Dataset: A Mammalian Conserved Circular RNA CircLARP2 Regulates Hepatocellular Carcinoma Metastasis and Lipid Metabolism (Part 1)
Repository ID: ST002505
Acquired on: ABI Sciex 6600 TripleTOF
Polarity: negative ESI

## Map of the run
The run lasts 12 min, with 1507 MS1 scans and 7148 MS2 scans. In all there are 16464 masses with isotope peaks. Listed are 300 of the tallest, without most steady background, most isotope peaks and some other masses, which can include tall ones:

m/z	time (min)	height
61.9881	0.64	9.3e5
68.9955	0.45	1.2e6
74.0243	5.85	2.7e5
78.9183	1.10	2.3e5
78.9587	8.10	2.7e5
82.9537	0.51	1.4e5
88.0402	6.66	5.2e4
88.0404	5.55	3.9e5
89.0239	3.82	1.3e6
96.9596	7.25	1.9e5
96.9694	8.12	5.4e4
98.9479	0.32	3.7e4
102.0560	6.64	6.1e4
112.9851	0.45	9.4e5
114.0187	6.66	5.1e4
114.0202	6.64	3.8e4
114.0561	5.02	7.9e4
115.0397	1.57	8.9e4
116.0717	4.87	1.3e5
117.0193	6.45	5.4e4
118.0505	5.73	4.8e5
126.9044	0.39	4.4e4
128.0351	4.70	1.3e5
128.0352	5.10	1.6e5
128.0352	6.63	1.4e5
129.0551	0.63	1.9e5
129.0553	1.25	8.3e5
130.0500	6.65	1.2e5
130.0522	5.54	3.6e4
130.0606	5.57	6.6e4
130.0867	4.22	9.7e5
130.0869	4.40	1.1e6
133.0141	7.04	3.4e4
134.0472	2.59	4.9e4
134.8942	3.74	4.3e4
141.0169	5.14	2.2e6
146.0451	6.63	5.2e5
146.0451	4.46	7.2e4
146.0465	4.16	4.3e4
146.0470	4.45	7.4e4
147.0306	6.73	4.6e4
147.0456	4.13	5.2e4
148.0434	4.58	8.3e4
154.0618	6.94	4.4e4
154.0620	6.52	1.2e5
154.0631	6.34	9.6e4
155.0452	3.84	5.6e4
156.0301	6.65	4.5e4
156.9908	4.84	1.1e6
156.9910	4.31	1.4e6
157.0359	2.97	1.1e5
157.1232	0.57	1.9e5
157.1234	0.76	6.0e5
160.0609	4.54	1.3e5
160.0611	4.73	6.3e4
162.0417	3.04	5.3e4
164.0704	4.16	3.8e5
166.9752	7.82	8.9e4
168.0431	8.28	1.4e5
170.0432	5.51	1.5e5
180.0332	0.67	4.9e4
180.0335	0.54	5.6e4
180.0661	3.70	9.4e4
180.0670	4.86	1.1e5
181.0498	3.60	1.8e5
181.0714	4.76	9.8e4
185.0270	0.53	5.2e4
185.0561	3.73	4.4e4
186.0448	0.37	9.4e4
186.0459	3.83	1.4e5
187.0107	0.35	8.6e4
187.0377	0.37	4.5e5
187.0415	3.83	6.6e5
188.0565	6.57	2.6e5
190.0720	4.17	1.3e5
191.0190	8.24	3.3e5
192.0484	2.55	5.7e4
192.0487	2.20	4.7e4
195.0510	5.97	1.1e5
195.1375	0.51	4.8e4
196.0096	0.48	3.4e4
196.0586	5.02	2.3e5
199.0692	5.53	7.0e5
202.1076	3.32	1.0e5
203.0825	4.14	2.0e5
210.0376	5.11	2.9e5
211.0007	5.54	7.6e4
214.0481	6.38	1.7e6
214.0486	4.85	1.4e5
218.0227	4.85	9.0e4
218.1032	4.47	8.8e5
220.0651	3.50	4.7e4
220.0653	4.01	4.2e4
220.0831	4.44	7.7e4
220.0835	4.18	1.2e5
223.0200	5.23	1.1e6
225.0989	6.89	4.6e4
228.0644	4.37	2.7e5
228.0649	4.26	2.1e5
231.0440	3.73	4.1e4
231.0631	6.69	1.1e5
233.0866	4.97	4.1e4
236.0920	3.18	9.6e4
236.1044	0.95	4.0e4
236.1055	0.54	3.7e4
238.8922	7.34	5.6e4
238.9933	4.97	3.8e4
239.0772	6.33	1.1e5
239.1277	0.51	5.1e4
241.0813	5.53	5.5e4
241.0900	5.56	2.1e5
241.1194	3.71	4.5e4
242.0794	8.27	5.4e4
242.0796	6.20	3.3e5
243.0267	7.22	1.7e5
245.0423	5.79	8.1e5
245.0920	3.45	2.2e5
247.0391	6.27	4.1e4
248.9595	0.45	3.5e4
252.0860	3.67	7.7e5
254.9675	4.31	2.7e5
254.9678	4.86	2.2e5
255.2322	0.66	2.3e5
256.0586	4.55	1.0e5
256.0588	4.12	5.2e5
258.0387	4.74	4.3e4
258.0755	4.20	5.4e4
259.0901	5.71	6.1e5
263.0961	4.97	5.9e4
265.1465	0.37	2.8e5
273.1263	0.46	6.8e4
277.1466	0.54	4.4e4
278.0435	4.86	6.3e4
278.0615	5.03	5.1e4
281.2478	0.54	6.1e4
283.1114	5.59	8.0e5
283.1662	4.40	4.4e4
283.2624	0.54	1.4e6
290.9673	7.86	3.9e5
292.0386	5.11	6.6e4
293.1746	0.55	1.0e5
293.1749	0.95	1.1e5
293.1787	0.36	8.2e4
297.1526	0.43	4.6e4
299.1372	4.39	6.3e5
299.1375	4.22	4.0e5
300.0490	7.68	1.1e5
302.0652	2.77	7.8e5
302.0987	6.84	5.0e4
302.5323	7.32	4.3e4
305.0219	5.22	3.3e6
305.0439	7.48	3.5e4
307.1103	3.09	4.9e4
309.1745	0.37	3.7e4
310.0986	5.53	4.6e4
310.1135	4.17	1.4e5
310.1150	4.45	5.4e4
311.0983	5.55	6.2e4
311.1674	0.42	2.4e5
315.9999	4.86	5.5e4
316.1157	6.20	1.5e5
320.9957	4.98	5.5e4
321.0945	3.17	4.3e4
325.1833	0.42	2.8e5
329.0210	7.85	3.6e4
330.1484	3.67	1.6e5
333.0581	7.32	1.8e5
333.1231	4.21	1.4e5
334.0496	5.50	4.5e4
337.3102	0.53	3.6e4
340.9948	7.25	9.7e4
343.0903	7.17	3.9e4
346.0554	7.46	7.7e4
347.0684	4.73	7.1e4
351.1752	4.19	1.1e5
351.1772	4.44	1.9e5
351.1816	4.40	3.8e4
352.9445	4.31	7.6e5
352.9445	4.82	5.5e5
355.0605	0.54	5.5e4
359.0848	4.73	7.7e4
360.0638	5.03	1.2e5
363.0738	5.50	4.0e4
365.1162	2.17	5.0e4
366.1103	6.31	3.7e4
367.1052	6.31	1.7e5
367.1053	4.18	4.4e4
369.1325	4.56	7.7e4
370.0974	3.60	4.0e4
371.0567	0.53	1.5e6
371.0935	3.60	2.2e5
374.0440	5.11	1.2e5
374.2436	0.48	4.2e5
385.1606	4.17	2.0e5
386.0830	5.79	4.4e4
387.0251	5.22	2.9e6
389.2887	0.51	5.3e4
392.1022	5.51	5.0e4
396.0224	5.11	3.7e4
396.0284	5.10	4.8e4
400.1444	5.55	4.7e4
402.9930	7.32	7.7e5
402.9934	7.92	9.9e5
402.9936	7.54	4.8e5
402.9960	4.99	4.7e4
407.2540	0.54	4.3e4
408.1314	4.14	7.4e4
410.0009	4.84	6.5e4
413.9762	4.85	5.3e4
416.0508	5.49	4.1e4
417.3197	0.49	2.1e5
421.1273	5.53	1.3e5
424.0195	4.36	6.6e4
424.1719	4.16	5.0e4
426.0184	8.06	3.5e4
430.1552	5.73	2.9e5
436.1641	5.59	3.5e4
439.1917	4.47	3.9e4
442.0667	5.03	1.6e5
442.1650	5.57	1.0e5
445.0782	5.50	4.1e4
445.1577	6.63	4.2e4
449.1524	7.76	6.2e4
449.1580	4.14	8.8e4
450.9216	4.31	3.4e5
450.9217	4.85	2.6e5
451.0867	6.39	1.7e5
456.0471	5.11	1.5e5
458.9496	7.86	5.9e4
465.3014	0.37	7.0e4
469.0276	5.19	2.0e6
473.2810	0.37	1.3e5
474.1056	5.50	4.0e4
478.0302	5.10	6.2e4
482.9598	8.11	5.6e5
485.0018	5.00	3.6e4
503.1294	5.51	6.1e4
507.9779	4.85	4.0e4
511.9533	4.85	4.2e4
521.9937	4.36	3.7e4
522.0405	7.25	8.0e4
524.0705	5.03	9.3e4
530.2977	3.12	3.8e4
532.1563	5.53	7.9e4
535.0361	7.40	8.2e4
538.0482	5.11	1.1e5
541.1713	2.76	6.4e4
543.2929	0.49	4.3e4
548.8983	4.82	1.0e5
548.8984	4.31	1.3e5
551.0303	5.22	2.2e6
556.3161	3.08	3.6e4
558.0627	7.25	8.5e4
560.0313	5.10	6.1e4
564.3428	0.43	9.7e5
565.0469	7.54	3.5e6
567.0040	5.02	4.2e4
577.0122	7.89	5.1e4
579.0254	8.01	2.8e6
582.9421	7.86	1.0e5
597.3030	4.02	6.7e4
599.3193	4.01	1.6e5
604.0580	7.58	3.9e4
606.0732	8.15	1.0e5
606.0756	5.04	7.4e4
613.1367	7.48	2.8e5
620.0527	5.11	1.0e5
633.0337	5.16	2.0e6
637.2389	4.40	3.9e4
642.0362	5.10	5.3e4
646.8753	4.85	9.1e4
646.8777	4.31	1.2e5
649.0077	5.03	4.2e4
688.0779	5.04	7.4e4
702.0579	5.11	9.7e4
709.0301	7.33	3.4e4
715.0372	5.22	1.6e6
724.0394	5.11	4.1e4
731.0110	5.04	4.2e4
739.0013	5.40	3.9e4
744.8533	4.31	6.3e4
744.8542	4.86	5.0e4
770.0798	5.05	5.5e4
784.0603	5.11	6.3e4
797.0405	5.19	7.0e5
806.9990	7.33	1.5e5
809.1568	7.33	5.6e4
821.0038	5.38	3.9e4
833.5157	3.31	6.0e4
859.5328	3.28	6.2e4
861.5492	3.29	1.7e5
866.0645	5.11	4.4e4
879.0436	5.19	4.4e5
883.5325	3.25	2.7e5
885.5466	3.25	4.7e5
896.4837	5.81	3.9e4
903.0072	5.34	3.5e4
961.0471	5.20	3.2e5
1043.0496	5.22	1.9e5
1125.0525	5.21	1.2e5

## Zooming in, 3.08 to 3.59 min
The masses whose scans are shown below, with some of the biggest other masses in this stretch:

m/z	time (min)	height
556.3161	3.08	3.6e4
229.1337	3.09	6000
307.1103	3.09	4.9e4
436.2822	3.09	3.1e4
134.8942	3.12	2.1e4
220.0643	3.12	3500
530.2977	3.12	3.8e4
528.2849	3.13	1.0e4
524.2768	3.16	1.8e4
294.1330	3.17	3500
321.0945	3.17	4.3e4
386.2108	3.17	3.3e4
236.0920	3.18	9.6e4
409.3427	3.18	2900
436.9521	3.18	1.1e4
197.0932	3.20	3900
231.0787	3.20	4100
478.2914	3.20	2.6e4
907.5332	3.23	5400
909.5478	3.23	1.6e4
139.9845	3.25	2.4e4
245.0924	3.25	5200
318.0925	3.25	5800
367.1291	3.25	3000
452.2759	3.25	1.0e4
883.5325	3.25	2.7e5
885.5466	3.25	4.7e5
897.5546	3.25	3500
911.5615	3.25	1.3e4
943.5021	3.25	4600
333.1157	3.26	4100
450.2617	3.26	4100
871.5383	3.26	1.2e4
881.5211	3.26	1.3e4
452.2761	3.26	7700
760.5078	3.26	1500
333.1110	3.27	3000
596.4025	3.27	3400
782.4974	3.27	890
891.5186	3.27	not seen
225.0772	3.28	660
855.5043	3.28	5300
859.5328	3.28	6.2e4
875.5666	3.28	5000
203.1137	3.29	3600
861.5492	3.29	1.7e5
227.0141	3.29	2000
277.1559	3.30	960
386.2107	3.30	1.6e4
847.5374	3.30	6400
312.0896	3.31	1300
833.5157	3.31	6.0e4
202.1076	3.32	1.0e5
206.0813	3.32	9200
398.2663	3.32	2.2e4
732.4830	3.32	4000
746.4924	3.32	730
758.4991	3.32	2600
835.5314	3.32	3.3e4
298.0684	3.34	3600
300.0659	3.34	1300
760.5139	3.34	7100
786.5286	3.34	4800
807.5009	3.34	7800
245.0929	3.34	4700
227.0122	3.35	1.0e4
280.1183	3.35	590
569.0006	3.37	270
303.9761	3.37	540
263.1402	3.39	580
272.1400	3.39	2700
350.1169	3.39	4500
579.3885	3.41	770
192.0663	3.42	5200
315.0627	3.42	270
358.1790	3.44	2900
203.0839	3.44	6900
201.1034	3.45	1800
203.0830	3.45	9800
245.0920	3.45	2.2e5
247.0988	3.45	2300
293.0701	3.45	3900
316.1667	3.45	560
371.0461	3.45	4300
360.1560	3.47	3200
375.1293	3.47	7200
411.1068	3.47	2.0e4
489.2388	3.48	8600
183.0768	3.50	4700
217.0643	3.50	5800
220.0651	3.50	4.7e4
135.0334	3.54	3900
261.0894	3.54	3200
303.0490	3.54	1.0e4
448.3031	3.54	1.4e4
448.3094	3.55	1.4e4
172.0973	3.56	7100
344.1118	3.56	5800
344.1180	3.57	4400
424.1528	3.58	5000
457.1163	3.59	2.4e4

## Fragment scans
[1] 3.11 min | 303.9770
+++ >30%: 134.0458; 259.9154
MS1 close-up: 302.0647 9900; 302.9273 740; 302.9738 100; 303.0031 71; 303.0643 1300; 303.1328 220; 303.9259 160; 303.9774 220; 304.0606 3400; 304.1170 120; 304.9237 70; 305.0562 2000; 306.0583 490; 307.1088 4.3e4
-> Tentative composition C16H3NO4P-. Possibly formed in the source. Some main peaks are unassigned, so the spectrum may be mixed. The spectrum may be mixed.

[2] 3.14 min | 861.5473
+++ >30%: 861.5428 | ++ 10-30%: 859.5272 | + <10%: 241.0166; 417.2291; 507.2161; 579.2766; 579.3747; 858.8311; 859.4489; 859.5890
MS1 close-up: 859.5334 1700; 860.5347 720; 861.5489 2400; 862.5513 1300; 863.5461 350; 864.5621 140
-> Tentative composition C45H82O13P-. This scan alone may not settle the call.

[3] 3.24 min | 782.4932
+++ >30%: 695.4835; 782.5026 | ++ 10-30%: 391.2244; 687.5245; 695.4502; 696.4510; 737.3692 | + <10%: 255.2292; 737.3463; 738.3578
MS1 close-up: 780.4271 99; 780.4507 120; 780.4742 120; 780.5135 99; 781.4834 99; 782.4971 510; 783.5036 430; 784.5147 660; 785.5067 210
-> Ion formula C42H73NO10P-; adduct and structure open. This scan alone may not settle the call.

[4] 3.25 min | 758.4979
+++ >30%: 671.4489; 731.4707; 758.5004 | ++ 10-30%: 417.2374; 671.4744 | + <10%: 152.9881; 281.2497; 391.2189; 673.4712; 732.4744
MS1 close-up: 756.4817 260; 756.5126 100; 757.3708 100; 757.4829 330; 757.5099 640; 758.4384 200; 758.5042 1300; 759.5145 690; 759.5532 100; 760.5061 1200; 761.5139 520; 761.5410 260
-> Likely formula C40H74NO10P ([M-H]-, ion C40H73NO10P-). (p = 0.78). Class: Glycerophospholipids.
Annotated peaks: 758.5004 = precursor; 417.2374 = C21H38O6P-; 281.2497 = C18H33O2-

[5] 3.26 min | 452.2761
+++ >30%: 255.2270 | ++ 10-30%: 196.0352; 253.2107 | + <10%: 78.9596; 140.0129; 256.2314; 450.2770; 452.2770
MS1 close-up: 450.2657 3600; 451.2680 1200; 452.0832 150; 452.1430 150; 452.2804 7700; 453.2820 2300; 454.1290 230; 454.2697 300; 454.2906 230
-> Ion formula C21H43NO7P-; adduct and structure open. (p = 1.00) Class: Glycerophospholipids.

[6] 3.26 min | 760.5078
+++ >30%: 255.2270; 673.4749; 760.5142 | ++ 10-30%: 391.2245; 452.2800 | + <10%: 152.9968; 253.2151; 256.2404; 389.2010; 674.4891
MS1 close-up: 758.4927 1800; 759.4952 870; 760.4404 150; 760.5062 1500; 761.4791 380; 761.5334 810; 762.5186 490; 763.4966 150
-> Ion formula C40H75NO10P-; adduct and structure open. (p = 0.99). Class: Glycerophospholipids.
Annotated peaks: 760.5142 = precursor; 452.2800 = C21H43NO7P-; 253.2151 = C16H29O2-; 152.9968 = C3H6O5P-

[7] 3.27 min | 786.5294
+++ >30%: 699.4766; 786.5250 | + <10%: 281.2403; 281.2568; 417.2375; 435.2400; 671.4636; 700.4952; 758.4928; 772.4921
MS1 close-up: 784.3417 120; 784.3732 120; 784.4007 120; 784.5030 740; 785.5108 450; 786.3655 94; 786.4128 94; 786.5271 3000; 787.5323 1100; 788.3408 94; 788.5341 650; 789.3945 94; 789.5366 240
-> Tentative composition C42H77NO10P-.

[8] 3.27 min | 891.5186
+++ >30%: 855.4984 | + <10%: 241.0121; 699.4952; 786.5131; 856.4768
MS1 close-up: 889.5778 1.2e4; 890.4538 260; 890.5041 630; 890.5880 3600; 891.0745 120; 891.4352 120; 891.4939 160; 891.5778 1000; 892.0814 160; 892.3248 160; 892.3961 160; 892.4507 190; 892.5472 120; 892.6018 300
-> A weak lead: PI 35:3, C44H79O13P, [M+HCOO]-. This ion alone may not settle the call. (p = 0.59).
Annotated peaks: 855.4984 = C45H76O13P- (2 H2O lost)

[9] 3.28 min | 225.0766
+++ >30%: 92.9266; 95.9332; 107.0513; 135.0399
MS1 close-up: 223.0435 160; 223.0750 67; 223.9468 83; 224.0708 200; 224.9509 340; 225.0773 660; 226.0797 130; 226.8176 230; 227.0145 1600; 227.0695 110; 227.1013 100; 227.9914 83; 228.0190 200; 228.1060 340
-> Tentative composition C11H13O5-. Some main peaks are unassigned, so the spectrum may be mixed.

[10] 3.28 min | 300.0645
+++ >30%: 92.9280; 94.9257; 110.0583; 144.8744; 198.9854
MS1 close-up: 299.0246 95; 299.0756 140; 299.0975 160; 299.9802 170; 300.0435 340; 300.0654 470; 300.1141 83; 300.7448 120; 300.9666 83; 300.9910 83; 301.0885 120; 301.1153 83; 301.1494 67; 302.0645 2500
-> Reads as inorganic or metal-containing ion. (p = 0.65) The spectrum may be mixed.

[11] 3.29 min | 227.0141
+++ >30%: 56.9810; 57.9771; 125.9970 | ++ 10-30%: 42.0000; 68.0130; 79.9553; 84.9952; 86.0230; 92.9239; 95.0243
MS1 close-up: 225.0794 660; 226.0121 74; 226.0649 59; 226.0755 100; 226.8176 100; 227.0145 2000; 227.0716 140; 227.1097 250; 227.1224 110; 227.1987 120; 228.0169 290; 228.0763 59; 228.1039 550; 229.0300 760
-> Likely formula C8H8N2O4S ([M-H]-, ion C8H7N2O4S-). This scan alone may not settle the call. (p = 0.88).
Annotated peaks: 95.0243 = C4H3N2O-; 86.0230 = C3H4NO2-; 68.0130 = C3H2NO-; 57.9771 = CNS-; 56.9810 = C2HS-; 42.0000 = CNO-

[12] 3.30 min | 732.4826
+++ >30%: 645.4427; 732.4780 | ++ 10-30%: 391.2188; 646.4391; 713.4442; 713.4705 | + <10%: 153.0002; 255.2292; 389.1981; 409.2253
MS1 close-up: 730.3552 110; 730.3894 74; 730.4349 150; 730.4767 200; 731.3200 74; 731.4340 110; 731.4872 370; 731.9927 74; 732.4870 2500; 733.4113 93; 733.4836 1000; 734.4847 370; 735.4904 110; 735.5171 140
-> Ion formula C38H71NO10P-; adduct and structure open.

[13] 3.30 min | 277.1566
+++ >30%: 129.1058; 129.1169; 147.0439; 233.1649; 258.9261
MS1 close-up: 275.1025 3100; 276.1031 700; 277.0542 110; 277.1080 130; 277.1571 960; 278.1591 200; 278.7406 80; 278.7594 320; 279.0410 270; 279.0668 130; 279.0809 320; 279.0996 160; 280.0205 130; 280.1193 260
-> Tentatively H-Leu-Phe-OH, CC(C)CC(N)C(=O)NC(Cc1ccccc1)C(=O)O or a related isomer (C15H22N2O3, [M-H]-). (p = 0.51). Class: Carboxylic acids and derivatives.
Annotated peaks: 233.1649 = C14H21N2O- (CO2 lost); 147.0439 = C9H7O2-

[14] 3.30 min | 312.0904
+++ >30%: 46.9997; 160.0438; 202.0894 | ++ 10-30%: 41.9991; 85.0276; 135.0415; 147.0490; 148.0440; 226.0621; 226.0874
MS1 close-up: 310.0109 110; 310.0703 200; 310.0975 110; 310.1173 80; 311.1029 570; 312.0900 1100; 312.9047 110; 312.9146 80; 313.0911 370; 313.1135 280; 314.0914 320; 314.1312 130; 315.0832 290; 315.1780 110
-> Tentative composition C17H14NO5-. This ion alone may not settle the call. (p = 0.67).
Annotated peaks: 226.0874 = C14H12NO2- (C3H2O3 lost); 41.9991 = CNO-

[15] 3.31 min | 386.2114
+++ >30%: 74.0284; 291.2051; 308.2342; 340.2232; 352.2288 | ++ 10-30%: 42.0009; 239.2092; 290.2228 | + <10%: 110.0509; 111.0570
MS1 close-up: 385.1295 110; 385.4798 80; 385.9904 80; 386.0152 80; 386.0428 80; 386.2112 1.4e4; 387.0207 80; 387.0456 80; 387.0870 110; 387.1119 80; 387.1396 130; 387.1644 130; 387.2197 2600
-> Likely formula C18H33N3O4S ([M-H]-, ion C18H32N3O4S-). (p = 0.87). Class: Carboxylic acids and derivatives.
Annotated peaks: 340.2232 = C17H30N3O4- (CH2S lost); 308.2342 = C17H30N3O2- (CH2O2S lost); 291.2051 = C17H27N2O2- (CH5NO2S lost); 290.2228 = C17H28N3O- (CH4O3S lost); 111.0570 = C5H7N2O-

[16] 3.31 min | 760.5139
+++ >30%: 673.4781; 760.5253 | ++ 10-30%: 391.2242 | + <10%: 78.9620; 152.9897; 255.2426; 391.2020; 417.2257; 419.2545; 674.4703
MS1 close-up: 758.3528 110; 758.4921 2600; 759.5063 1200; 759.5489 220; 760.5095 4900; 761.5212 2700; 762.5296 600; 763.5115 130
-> Likely formula C40H76NO10P ([M-H]-, ion C40H75NO10P-). (p = 0.92). Class: Glycerophospholipids. This scan alone may not settle the call.
Annotated peaks: 673.4781 = C37H70O8P- (C3H5NO2 lost); 419.2545 = C21H40O6P-; 391.2020 = C22H32O4P-

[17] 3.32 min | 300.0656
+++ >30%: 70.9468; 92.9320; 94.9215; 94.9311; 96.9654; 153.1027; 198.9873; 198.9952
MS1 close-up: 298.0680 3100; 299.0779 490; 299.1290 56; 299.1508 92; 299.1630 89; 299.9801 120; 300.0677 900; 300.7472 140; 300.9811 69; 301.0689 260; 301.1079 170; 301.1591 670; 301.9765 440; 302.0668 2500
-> Reads as inorganic or metal-containing ion. (p = 0.65)

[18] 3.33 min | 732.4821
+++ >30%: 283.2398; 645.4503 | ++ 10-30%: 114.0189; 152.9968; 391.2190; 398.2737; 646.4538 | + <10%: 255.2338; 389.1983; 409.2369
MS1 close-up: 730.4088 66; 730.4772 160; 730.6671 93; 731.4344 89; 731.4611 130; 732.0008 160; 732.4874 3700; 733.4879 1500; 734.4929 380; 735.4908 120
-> Likely formula C38H72NO10P ([M-H]-, ion C38H71NO10P-). (p = 1.00). Class: Glycerophospholipids.
Annotated peaks: 645.4503 = C35H66O8P- (C3H5NO2 lost); 409.2369 = C19H38O7P-; 283.2398 = C21H31-; 255.2338 = C16H31O2-; 152.9968 = C3H6O5P-; 114.0189 = C4H4NO3-

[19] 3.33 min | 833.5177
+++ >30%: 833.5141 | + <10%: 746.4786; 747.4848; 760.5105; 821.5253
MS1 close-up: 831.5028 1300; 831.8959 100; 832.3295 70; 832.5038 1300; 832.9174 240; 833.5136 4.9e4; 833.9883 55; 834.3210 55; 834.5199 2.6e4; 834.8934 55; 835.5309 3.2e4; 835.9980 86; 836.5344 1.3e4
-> Tentative composition C43H78O13P-. This scan alone may not settle the call. (p = 0.72)

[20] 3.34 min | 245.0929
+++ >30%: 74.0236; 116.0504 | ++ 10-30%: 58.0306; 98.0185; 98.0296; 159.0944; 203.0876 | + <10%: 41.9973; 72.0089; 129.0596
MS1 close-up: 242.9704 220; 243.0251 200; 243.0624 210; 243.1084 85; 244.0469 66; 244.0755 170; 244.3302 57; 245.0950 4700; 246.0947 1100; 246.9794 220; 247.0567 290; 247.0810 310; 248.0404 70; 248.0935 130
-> Putatively N-Acetyltryptophan (C13H14N2O3, [M-H]-): N(=C(C)O)C(Cc1c[nH]c2ccccc12)C(=O)O. Class: Carboxylic acids and derivatives.
Annotated peaks: 116.0504 = C8H6N- from *c1c[nH]c2ccccc12; 74.0236 = C2H4NO2- glycinate; 72.0089 = C2H2NO2-; 58.0306 = C2H4NO-; 41.9973 = CNO-

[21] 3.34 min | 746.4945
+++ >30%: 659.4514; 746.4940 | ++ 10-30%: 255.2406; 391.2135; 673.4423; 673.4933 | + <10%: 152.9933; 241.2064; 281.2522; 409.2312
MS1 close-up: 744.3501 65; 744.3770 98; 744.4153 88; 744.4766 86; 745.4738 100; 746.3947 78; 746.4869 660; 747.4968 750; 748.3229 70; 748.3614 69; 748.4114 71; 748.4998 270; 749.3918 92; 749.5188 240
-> Tentative composition C39H73NO10P-.

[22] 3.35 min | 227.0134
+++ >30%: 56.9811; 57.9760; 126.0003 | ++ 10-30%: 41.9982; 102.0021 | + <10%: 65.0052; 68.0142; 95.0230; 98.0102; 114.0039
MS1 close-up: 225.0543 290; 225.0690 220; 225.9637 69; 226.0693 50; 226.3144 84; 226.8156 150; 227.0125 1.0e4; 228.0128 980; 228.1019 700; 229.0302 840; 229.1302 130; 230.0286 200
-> Likely formula C8H8N2O4S ([M-H]-, ion C8H7N2O4S-). (p = 0.94). Class: Carboxylic acids and derivatives.
Annotated peaks: 126.0003 = C5H4NOS-; 102.0021 = C3H4NOS-; 68.0142 = C3H2NO-; 57.9760 = CNS-; 56.9811 = C2HS-; 41.9982 = CNO-

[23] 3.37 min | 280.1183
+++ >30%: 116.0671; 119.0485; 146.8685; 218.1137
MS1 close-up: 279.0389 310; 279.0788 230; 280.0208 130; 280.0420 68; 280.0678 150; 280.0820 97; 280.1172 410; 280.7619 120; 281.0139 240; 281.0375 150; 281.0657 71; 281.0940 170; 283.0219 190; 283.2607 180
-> Tentative composition C14H18NO5-. Some main peaks are unassigned, so the spectrum may be mixed. The spectrum may be mixed.

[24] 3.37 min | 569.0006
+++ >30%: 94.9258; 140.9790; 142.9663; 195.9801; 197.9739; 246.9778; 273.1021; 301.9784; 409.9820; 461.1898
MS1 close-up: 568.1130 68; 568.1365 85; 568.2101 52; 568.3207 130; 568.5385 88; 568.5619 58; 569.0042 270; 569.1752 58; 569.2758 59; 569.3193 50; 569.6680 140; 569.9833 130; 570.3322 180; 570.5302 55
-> Reads as inorganic or metal-containing ion. (p = 0.65) The spectrum may be mixed.

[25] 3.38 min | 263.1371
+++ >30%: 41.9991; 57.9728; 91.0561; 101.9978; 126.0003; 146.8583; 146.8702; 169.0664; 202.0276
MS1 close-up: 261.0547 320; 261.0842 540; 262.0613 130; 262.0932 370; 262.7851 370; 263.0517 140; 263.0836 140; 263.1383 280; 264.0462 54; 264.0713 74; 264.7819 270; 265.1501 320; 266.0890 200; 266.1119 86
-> Tentative composition C14H19N2O3-. This scan alone may not settle the call. Some main peaks are unassigned, so the spectrum may be mixed. The spectrum may be mixed.

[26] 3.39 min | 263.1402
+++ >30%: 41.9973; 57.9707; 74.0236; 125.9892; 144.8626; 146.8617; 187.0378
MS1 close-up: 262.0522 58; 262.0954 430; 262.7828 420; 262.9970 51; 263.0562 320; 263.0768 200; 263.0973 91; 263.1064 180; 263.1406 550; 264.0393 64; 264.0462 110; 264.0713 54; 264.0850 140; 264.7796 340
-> Ion formula C14H19N2O3-; adduct and structure open. This scan alone may not settle the call. Some main peaks are unassigned, so the spectrum may be mixed. The spectrum may be mixed.

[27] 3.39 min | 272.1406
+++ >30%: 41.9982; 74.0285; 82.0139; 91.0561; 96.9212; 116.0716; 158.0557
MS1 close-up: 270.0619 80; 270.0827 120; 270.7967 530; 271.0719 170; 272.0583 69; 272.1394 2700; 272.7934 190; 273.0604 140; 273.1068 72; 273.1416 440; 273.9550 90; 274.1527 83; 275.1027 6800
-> Tentative composition C15H18N3O2-. (p = 0.51).
Annotated peaks: 116.0716 = C5H10NO2-; 91.0561 = C7H7-; 41.9982 = CNO-

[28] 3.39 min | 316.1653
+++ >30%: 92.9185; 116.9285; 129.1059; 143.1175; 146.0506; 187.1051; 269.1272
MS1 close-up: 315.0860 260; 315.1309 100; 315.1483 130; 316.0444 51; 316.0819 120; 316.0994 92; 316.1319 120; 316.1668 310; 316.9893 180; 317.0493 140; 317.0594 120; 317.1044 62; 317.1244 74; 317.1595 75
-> Tentative composition C17H22N3O3-. Some main peaks are unassigned, so the spectrum may be mixed. The spectrum may be mixed.

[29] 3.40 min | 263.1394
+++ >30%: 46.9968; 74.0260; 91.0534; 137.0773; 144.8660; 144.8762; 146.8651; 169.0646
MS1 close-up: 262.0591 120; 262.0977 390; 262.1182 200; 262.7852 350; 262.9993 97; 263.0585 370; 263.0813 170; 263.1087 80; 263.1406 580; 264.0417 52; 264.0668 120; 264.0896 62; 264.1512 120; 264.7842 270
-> Tentative composition C14H19N2O3-. This scan alone may not settle the call. Some main peaks are unassigned, so the spectrum may be mixed. The spectrum may be mixed.

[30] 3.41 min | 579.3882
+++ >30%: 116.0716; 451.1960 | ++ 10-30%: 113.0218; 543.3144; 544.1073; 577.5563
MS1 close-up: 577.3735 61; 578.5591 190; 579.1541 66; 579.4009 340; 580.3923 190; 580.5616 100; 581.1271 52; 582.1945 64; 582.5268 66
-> Tentative composition C33H55O8-. This scan alone may not settle the call.

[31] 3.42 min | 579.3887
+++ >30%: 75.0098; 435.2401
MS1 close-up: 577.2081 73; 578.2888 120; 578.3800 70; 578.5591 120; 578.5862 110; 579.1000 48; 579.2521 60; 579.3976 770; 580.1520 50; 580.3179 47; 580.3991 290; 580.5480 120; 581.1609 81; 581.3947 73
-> Tentative composition C33H55O8-. This scan alone may not settle the call. (p = 0.72).
Annotated peaks: 435.2401 = C24H35O7-; 75.0098 = C2H3O3-

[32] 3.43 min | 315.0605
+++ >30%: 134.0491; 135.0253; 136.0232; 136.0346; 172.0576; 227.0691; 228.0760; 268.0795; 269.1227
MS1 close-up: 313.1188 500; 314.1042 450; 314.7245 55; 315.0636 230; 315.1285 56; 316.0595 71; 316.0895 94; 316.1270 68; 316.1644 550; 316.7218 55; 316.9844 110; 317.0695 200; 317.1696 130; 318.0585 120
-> Tentative composition C9H16ClN2O8-. This ion alone may not settle the call. Some main peaks are unassigned, so the spectrum may be mixed. The spectrum may be mixed.

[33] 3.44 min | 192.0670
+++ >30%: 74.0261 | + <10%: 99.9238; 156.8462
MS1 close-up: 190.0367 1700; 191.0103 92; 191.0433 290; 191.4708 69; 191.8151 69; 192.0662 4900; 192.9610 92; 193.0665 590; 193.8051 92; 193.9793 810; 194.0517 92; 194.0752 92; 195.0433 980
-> Likely formula C10H11NO3 ([M-H]-, ion C10H10NO3-). This scan alone may not settle the call. (p = 0.73).
Candidates for C10H11NO3 [M-H]-, with the chance of each: Phenylacetylglycine, O=C(O)CNC(=O)Cc1ccccc1: 0.29; N-Formyl-phenylalanine, O=CNC(Cc1ccccc1)C(=O)O: 0.05; N-(2-hydroxyacetyl)-2-phenylacetamide, O=C(CO)NC(=O)Cc1ccccc1: 0.03; none of these: 0.63
Annotated peaks: 74.0261 = C2H4NO2-

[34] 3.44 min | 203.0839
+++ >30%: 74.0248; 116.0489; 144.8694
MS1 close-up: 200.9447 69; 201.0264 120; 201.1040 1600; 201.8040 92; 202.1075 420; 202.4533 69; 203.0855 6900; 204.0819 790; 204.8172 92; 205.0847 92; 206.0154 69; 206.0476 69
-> Likely Tryptophan, NC(Cc1c[nH]c2ccccc12)C(=O)O (C11H12N2O2, [M-H]-). (p = 0.86). Class: Indoles and derivatives. This scan alone may not settle the call.
Candidates for C11H12N2O2 [M-H]-, with the chance of each: Tryptophan, NC(Cc1c[nH]c2ccccc12)C(=O)O: 0.86; none of these: 0.14
Annotated peaks: 116.0489 = C8H6N- from *c1c[nH]c2ccccc12; 74.0248 = C2H4NO2- glycinate

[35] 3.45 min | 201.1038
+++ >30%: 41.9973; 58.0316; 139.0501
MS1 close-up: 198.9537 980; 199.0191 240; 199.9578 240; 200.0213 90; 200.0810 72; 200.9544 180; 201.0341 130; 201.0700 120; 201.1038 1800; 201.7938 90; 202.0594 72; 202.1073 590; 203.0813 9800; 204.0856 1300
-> Tentative composition C12H13N2O-. This scan alone may not settle the call. Some main peaks are unassigned, so the spectrum may be mixed.

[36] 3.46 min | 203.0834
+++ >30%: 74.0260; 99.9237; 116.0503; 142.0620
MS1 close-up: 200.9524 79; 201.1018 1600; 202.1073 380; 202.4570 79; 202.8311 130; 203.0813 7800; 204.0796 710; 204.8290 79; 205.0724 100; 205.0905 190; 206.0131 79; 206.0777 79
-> Ion formula C11H11N2O2-; adduct and structure open. (p = 1.00). Class: Indoles and derivatives.
Annotated peaks: 116.0503 = C8H6N- (C3H5NO2 lost); 74.0260 = C2H4NO2-

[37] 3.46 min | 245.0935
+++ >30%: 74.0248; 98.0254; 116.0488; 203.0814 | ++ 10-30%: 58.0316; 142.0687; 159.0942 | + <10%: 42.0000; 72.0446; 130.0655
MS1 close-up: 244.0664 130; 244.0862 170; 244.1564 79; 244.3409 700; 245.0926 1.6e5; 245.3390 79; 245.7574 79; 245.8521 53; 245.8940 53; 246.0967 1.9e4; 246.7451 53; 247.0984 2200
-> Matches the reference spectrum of N-Acetyltryptophan. Formula C13H14N2O3, ion [M-H]-, structure CC(O)=NC(Cc1c[nH]c2ccccc12)C(=O)O. (Organic acids and derivatives > Carboxylic acids and derivatives).
Annotated peaks: 203.0814 = C11H11N2O2- (C2H2O lost); 159.0942 = C10H11N2- (C3H2O3 lost); 130.0655 = C9H8N- from *Cc1c[nH]c2ccccc12; 116.0488 = C8H6N- from *c1c[nH]c2ccccc12; 98.0254 = C4H4NO2-; 74.0248 = C2H4NO2- glycinate; 72.0446 = C3H6NO-; 42.0000 = CNO-

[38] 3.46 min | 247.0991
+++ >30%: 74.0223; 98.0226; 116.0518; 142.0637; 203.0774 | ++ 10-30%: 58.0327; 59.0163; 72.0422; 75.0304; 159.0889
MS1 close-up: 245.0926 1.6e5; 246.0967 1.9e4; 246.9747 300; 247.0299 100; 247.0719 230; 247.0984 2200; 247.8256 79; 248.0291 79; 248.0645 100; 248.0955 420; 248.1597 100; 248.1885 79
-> Tentative composition C13H13N2O3-. What was isolated is the M+2 isotope of that ion.

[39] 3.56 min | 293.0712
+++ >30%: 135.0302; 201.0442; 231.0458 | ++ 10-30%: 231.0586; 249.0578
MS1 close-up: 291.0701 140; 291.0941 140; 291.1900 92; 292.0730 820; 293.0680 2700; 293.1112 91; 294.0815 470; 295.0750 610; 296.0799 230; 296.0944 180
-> Formula candidates: C12H13N4O3S-, score 0.59. The first would be C12H14N4O3S as [M-H]-. Assuming C12H13N4O3S-: assigned ions: 201.0442 C6H9N4O2S-, 135.0302 C5H3N4O-.

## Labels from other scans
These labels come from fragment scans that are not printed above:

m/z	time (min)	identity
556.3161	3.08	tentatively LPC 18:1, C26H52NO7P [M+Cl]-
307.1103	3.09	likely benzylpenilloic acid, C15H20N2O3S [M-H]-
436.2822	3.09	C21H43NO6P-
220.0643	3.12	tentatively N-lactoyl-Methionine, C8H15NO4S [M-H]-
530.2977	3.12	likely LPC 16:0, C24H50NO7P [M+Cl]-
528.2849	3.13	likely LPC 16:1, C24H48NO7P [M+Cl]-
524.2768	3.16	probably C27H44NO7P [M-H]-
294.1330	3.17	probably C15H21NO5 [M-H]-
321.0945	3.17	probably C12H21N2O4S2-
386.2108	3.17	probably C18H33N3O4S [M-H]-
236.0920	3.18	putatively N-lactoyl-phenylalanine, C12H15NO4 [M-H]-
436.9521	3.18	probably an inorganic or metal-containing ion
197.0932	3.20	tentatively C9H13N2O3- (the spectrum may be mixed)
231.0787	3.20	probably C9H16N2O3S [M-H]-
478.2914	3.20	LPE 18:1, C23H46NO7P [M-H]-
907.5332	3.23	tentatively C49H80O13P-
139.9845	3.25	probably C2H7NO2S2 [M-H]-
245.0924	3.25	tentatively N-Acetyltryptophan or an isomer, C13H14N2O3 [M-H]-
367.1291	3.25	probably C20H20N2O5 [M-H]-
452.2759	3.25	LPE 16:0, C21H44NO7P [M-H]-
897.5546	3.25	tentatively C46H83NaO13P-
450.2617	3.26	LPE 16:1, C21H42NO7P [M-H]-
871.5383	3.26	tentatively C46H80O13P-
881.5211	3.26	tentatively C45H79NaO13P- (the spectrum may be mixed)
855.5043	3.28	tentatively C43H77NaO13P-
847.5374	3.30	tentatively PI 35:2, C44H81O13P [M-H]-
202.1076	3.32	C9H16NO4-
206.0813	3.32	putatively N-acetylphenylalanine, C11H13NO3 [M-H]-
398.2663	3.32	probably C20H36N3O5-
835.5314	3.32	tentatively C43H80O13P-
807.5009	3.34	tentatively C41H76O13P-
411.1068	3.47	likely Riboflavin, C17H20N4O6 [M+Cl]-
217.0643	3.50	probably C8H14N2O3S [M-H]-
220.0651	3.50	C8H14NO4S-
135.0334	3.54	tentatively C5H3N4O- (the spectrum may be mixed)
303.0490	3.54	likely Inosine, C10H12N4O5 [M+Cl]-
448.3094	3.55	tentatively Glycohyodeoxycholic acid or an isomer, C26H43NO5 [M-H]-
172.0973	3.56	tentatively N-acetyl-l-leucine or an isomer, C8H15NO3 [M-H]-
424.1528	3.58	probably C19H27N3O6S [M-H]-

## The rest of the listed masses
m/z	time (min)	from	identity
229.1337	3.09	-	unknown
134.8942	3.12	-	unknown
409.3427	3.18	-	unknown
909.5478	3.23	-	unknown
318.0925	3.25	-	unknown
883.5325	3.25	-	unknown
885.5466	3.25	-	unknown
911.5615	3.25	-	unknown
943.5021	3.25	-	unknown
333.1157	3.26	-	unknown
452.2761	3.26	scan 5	C21H43NO7P-
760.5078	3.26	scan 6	C40H75NO10P-
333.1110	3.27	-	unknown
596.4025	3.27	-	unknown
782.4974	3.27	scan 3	probably C42H73NO10P-
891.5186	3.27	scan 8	tentatively PI 35:3, C44H79O13P [M+HCOO]- (not in the survey scan, so doubtful)
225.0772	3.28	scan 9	tentatively C11H13O5- (the spectrum may be mixed)
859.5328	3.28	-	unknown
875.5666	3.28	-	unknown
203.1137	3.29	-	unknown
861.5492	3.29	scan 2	tentatively C45H82O13P-
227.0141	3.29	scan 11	probably C8H8N2O4S [M-H]-
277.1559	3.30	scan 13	tentatively H-Leu-Phe-OH or an isomer, C15H22N2O3 [M-H]-
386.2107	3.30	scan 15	probably C18H33N3O4S [M-H]-
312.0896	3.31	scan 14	tentatively C17H14NO5-
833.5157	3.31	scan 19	tentatively C43H78O13P-
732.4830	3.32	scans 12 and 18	probably C38H72NO10P [M-H]-
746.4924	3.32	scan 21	tentatively C39H73NO10P-
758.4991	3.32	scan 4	probably C40H74NO10P [M-H]-
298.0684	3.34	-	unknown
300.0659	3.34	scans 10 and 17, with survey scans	probably an isotope peak of 298.0684
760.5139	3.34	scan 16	probably C40H76NO10P [M-H]-
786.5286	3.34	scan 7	tentatively C42H77NO10P-
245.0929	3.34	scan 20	putatively N-Acetyltryptophan, C13H14N2O3 [M-H]-
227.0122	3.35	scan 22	probably C8H8N2O4S [M-H]-
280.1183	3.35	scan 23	tentatively C14H18NO5- (the spectrum may be mixed)
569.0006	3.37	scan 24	probably an inorganic or metal-containing ion
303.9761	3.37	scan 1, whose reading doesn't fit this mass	unknown
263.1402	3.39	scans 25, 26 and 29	tentatively C14H19N2O3- (the spectrum may be mixed)
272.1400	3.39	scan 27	tentatively C15H18N3O2-
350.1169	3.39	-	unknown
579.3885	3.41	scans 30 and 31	tentatively C33H55O8-
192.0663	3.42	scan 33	probably C10H11NO3 [M-H]-
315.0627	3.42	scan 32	tentatively C9H16ClN2O8- (the spectrum may be mixed)
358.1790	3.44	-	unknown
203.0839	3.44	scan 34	likely Tryptophan, C11H12N2O2 [M-H]-
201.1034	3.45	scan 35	tentatively C12H13N2O- (the spectrum may be mixed)
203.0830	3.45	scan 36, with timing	C11H11N2O2-, probably an in-source fragment of the molecule that gives 245.0920 (putatively N-Acetyltryptophan)
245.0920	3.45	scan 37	putatively N-Acetyltryptophan, C13H14N2O3 [M-H]-
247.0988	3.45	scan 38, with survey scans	probably an isotope peak of 245.0920
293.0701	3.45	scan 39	unknown
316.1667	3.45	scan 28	tentatively C17H22N3O3- (the spectrum may be mixed)
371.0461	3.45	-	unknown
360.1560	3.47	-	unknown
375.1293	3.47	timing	probably [M-H]- of the molecule that gives 411.1068 (likely Riboflavin)
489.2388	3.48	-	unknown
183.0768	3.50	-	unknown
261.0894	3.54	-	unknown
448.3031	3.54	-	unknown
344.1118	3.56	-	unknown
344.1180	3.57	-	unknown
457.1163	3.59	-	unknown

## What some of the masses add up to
- At 3.45 min, 2 masses probably come from one molecule, putatively N-Acetyltryptophan (C13H14N2O3): 245.0920 [M-H]- and 203.0830 fragment.
- At 3.47 min, 2 masses probably come from one molecule, likely Riboflavin (C17H20N4O6): 411.1068 [M+Cl]- and 375.1293 [M-H]-.